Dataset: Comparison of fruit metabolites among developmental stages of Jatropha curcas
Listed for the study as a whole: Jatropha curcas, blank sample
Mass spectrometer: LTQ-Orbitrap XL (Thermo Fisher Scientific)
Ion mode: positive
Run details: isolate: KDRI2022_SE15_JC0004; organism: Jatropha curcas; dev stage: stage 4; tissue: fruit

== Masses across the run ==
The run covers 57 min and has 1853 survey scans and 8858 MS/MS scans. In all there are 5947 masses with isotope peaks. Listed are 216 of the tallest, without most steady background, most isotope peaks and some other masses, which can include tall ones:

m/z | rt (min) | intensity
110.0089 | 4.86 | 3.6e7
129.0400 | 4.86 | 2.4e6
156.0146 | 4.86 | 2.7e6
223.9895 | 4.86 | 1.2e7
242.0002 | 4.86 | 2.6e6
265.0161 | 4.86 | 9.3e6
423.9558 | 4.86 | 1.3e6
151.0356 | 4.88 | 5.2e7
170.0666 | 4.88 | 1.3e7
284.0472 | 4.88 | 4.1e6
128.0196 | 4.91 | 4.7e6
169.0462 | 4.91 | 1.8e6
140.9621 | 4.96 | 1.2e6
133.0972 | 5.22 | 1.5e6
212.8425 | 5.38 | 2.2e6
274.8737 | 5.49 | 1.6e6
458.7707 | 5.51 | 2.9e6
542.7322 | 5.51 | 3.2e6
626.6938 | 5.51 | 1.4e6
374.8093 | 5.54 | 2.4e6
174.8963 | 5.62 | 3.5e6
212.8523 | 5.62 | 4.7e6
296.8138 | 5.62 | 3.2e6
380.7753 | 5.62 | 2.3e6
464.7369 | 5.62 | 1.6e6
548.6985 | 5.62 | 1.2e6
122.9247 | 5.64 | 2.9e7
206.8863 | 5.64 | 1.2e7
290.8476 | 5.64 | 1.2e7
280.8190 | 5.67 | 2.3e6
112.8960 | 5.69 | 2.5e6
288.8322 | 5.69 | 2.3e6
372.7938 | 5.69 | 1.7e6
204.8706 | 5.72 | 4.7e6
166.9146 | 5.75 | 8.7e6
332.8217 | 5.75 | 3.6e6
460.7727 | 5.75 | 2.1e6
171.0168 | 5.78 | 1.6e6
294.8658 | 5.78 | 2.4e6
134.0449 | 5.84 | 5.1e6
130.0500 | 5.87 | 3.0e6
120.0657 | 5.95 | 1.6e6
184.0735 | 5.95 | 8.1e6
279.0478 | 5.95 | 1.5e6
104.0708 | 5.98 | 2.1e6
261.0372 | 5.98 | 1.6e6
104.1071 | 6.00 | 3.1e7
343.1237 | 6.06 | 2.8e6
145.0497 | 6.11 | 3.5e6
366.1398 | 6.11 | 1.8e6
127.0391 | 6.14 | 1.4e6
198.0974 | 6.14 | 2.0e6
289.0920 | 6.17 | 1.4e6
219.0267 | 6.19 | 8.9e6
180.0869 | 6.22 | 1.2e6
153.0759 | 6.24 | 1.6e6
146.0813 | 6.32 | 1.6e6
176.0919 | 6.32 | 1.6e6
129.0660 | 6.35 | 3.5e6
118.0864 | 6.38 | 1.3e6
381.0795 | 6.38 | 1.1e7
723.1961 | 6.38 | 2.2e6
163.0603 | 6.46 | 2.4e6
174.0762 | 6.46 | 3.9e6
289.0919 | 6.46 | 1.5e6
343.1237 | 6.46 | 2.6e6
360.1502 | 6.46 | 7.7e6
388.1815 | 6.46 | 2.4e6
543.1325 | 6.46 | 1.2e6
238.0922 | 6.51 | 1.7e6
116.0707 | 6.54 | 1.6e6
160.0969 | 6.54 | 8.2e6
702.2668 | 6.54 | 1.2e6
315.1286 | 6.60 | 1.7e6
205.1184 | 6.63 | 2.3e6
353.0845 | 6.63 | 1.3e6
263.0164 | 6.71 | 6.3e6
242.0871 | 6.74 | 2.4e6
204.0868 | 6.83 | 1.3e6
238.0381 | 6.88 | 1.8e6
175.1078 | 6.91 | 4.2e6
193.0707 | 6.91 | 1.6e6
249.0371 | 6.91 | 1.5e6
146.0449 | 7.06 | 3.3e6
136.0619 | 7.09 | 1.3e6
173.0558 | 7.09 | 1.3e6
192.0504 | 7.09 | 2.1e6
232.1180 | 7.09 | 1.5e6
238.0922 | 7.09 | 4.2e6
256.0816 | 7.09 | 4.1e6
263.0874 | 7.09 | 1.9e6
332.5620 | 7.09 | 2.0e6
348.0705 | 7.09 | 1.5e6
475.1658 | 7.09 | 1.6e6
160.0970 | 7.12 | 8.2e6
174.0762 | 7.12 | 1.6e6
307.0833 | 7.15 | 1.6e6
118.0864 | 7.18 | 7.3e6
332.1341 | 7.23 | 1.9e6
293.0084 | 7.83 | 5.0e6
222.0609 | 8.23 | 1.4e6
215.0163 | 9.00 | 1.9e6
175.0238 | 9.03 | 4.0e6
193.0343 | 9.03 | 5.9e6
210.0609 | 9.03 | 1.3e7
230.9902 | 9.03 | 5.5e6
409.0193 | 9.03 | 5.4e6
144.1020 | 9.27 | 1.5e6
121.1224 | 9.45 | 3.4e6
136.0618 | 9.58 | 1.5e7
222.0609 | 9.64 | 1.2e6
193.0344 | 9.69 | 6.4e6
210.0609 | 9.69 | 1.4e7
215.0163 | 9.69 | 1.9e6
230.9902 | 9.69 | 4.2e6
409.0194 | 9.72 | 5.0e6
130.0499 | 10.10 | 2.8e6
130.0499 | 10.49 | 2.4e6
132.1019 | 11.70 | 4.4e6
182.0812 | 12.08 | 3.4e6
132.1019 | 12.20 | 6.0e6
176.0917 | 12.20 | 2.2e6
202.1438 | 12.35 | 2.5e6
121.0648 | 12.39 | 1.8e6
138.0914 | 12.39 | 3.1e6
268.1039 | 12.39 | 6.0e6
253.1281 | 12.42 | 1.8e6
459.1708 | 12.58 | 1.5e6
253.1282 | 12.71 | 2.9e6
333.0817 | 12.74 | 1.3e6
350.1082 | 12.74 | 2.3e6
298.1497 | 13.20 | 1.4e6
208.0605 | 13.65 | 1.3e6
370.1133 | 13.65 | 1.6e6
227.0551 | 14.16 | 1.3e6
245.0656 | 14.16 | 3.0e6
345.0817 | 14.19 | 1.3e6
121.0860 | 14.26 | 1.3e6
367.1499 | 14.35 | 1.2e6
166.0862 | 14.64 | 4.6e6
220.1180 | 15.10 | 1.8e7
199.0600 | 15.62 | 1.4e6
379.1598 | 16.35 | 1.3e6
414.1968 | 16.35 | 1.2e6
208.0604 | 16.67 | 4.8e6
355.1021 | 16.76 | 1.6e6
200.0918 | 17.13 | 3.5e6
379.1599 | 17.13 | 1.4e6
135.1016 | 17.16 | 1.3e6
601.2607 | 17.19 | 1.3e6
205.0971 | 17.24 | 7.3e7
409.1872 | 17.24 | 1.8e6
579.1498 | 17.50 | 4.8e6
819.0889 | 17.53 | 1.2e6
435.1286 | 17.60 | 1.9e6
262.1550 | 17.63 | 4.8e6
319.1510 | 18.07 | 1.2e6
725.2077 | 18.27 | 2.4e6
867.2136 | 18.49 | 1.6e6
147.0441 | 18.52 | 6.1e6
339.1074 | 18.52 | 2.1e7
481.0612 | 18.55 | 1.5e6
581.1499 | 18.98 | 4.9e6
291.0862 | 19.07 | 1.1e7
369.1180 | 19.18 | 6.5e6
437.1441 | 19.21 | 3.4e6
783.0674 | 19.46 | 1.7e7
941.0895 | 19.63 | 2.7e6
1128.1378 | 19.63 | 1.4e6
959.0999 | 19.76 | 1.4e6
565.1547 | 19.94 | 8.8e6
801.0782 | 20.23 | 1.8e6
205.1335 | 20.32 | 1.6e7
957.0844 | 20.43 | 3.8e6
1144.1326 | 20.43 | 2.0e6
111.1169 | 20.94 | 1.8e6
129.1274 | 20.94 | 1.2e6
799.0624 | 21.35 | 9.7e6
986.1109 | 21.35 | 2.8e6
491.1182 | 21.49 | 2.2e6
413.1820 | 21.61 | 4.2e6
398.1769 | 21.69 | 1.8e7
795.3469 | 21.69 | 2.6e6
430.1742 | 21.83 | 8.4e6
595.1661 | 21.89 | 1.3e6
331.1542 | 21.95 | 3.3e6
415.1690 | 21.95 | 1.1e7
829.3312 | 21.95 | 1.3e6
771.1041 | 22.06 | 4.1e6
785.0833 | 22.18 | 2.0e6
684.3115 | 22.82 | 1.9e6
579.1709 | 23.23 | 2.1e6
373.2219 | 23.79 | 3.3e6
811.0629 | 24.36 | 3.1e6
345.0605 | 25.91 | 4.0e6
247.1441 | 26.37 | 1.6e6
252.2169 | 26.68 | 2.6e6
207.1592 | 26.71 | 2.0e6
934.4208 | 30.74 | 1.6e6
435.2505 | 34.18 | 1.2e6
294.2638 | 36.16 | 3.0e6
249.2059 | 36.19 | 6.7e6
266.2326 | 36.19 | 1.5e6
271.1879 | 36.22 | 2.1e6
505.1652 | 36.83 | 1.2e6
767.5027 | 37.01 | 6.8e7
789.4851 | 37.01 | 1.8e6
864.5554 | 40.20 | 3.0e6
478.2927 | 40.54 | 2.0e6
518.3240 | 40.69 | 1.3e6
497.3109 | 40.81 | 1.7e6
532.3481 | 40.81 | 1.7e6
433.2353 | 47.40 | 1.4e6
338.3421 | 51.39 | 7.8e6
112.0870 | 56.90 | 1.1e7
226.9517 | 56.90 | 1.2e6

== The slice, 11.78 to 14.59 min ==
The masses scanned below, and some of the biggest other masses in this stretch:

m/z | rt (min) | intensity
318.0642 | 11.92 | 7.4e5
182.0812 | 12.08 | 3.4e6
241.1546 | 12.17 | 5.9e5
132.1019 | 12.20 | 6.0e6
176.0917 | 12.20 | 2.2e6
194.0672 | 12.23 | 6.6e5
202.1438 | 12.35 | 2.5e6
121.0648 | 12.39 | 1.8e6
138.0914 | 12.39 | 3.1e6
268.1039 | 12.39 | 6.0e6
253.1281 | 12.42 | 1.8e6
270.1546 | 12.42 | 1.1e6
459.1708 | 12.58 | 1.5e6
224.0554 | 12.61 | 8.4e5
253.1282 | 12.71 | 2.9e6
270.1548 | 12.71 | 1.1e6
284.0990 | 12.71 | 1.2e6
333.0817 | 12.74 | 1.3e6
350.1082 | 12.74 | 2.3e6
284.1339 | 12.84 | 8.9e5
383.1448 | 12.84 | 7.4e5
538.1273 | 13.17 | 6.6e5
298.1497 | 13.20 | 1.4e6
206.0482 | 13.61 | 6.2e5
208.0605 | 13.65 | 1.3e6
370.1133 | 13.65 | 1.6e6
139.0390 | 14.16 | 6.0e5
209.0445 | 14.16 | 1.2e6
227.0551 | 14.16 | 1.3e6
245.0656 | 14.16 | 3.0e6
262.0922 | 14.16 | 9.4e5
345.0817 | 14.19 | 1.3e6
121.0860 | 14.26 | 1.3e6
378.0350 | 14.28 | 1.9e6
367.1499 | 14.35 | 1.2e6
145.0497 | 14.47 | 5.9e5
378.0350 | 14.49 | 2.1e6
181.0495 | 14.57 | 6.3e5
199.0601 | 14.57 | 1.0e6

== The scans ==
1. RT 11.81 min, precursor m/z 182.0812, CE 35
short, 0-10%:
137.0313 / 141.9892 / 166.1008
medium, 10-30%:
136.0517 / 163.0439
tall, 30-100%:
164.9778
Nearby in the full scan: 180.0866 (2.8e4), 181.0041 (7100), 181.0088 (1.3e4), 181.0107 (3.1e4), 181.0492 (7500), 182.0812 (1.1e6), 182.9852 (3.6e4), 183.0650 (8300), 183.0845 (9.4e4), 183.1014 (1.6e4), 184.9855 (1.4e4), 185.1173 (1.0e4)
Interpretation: Best ion formula, uncertain: C9H12NO3+. A better scan would help confirm this. Much of the strong signal is not assigned to this ion.

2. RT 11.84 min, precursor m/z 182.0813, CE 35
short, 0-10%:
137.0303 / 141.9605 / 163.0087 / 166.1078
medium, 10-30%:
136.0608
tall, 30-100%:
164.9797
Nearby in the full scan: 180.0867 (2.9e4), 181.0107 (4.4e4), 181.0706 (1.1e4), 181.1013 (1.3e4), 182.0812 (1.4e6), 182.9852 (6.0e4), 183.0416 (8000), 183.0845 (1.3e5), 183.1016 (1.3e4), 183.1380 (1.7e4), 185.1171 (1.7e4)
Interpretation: Best ion formula, uncertain: C9H12NO3+. A better scan would help confirm this. Much of the strong signal is not assigned to this ion.

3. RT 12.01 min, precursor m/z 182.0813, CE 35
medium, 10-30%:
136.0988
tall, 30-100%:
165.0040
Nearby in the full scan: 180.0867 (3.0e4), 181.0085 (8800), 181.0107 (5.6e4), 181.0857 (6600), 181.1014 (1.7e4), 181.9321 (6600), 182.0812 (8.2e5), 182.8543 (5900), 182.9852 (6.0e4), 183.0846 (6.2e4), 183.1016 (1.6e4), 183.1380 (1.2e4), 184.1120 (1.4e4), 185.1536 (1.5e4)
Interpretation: Best ion formula, uncertain: C9H12NO3+. A better scan would help confirm this. Much of the strong signal is not assigned to this ion.

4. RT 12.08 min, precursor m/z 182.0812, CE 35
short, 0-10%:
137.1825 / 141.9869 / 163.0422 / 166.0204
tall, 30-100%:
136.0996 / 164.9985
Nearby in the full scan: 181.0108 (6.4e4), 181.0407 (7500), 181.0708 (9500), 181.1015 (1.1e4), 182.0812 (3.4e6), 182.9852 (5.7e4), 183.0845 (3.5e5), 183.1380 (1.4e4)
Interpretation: Best ion formula, uncertain: C9H12NO3+. A better scan would help confirm this. Much of the strong signal is not assigned to this ion.

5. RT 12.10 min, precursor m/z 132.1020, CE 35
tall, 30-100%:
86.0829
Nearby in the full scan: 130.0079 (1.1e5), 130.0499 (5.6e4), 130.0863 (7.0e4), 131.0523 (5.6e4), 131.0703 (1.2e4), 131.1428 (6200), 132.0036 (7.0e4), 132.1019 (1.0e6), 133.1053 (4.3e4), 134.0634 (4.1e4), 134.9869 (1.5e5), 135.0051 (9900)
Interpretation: The ion is C6H14NO2+. A better scan would help confirm this. Much of the strong signal is not assigned to this ion.

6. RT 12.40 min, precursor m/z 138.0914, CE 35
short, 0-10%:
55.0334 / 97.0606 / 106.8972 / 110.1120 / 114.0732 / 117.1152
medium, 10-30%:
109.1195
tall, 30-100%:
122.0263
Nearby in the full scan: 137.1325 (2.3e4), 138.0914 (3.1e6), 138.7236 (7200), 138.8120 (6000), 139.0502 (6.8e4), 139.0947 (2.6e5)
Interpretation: Best ion formula, uncertain: C8H12NO+. Much of the strong signal is not assigned to this ion.

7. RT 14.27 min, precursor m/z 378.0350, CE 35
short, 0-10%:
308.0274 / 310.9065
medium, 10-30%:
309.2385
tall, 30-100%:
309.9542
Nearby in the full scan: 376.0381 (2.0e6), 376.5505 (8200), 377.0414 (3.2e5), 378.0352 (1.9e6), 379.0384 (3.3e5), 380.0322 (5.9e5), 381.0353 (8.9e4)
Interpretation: Likely inorganic or metal-containing ion. A better scan would help confirm this.

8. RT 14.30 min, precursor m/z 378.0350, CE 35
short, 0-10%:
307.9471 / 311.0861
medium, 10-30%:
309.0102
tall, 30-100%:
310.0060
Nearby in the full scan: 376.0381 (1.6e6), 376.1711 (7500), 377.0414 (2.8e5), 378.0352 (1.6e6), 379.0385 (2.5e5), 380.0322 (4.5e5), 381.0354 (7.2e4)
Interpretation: Likely inorganic or metal-containing ion. A better scan would help confirm this.

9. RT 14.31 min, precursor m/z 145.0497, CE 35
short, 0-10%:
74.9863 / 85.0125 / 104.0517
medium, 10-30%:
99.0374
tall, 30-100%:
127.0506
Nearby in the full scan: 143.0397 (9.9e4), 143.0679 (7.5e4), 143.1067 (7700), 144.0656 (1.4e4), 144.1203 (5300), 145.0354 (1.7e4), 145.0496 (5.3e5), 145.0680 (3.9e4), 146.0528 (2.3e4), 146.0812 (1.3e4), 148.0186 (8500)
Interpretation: Best ion formula, uncertain: C6H9O4+. A better scan would help confirm this. Much of the strong signal is not assigned to this ion.

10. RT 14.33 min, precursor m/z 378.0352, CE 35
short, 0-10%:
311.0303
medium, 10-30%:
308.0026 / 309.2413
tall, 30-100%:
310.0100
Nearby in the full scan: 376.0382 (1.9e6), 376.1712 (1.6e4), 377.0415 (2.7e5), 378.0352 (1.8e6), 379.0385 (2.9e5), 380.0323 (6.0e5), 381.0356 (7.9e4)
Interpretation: Likely inorganic or metal-containing ion. A better scan would help confirm this.

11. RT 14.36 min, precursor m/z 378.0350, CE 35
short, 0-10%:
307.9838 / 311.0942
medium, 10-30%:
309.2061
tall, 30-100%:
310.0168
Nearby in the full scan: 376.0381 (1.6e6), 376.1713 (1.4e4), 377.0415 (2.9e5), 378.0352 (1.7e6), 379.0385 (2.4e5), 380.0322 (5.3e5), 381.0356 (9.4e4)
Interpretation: Likely inorganic or metal-containing ion. A better scan would help confirm this.

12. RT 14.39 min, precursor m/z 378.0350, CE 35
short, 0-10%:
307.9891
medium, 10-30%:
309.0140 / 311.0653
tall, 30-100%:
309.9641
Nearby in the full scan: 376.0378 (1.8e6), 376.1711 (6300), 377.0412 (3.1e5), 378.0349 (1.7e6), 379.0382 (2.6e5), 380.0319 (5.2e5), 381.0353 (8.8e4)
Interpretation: Likely inorganic or metal-containing ion. A better scan would help confirm this.

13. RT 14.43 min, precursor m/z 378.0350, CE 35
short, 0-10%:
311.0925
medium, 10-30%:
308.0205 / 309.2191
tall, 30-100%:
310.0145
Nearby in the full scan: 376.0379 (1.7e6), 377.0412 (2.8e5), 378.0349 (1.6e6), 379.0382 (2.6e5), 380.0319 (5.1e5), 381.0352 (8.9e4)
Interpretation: Likely inorganic or metal-containing ion. A better scan would help confirm this.

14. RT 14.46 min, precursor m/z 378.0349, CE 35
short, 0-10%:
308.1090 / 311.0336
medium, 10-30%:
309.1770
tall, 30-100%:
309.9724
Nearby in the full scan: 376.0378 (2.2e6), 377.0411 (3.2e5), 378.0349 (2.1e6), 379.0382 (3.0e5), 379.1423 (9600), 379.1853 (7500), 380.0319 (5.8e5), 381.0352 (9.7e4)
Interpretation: Likely inorganic or metal-containing ion. A better scan would help confirm this.

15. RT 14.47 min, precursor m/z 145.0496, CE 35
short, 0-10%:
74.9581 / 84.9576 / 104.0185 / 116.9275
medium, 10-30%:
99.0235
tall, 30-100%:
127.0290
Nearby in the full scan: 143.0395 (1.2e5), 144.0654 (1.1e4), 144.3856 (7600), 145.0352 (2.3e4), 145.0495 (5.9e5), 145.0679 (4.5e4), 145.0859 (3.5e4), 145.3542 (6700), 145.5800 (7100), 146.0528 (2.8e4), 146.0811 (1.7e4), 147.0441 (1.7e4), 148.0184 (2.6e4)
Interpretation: Best ion formula, uncertain: C6H9O4+. A better scan would help confirm this. Much of the strong signal is not assigned to this ion.

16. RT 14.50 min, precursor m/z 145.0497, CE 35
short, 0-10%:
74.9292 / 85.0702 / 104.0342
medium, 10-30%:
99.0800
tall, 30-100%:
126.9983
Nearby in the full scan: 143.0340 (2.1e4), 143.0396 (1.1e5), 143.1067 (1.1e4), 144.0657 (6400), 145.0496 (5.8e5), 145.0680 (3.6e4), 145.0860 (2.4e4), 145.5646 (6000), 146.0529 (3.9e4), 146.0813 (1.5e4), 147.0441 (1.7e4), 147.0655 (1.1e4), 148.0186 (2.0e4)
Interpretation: Best ion formula, uncertain: C6H9O4+. A better scan would help confirm this. Much of the strong signal is not assigned to this ion.

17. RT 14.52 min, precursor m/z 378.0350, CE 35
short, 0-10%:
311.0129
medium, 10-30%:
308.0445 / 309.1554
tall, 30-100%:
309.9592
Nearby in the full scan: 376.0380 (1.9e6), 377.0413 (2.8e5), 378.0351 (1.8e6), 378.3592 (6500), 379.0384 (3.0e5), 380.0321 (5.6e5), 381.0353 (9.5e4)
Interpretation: Likely inorganic or metal-containing ion. A better scan would help confirm this.

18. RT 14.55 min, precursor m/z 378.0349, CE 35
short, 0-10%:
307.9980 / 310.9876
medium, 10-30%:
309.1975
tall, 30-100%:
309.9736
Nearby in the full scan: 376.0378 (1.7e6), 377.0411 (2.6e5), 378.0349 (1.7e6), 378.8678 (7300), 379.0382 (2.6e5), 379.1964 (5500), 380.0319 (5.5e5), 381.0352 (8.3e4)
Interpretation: Likely inorganic or metal-containing ion.

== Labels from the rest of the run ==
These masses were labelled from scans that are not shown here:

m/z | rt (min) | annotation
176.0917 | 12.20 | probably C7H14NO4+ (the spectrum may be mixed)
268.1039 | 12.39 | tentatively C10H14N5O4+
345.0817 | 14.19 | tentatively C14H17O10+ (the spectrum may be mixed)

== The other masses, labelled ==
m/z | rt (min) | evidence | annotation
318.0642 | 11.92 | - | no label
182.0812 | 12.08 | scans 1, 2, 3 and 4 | tentatively C9H12NO3+ (the spectrum may be mixed)
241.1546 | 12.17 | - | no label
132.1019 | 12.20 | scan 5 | probably C6H14NO2+ (the spectrum may be mixed)
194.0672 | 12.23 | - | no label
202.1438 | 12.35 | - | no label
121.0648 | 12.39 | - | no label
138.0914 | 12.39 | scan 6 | tentatively C8H12NO+ (the spectrum may be mixed)
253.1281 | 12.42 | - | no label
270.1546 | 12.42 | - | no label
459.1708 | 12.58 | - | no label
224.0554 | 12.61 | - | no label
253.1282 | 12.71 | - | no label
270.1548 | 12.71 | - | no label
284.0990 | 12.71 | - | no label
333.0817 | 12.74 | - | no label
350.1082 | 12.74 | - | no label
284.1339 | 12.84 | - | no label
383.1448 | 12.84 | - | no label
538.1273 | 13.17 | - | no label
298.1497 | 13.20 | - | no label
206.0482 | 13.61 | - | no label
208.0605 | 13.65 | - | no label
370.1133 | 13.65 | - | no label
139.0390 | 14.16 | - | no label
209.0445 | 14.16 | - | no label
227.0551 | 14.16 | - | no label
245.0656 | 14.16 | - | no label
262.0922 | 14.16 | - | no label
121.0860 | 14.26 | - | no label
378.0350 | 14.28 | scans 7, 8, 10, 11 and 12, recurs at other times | probably an inorganic or metal-containing ion (perhaps background, or a peak's tail)
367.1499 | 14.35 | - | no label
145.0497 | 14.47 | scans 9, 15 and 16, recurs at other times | tentatively C6H9O4+ (the spectrum may be mixed) (perhaps background, or a peak's tail)
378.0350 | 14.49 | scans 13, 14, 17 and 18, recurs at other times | probably an inorganic or metal-containing ion (perhaps background, or a peak's tail)
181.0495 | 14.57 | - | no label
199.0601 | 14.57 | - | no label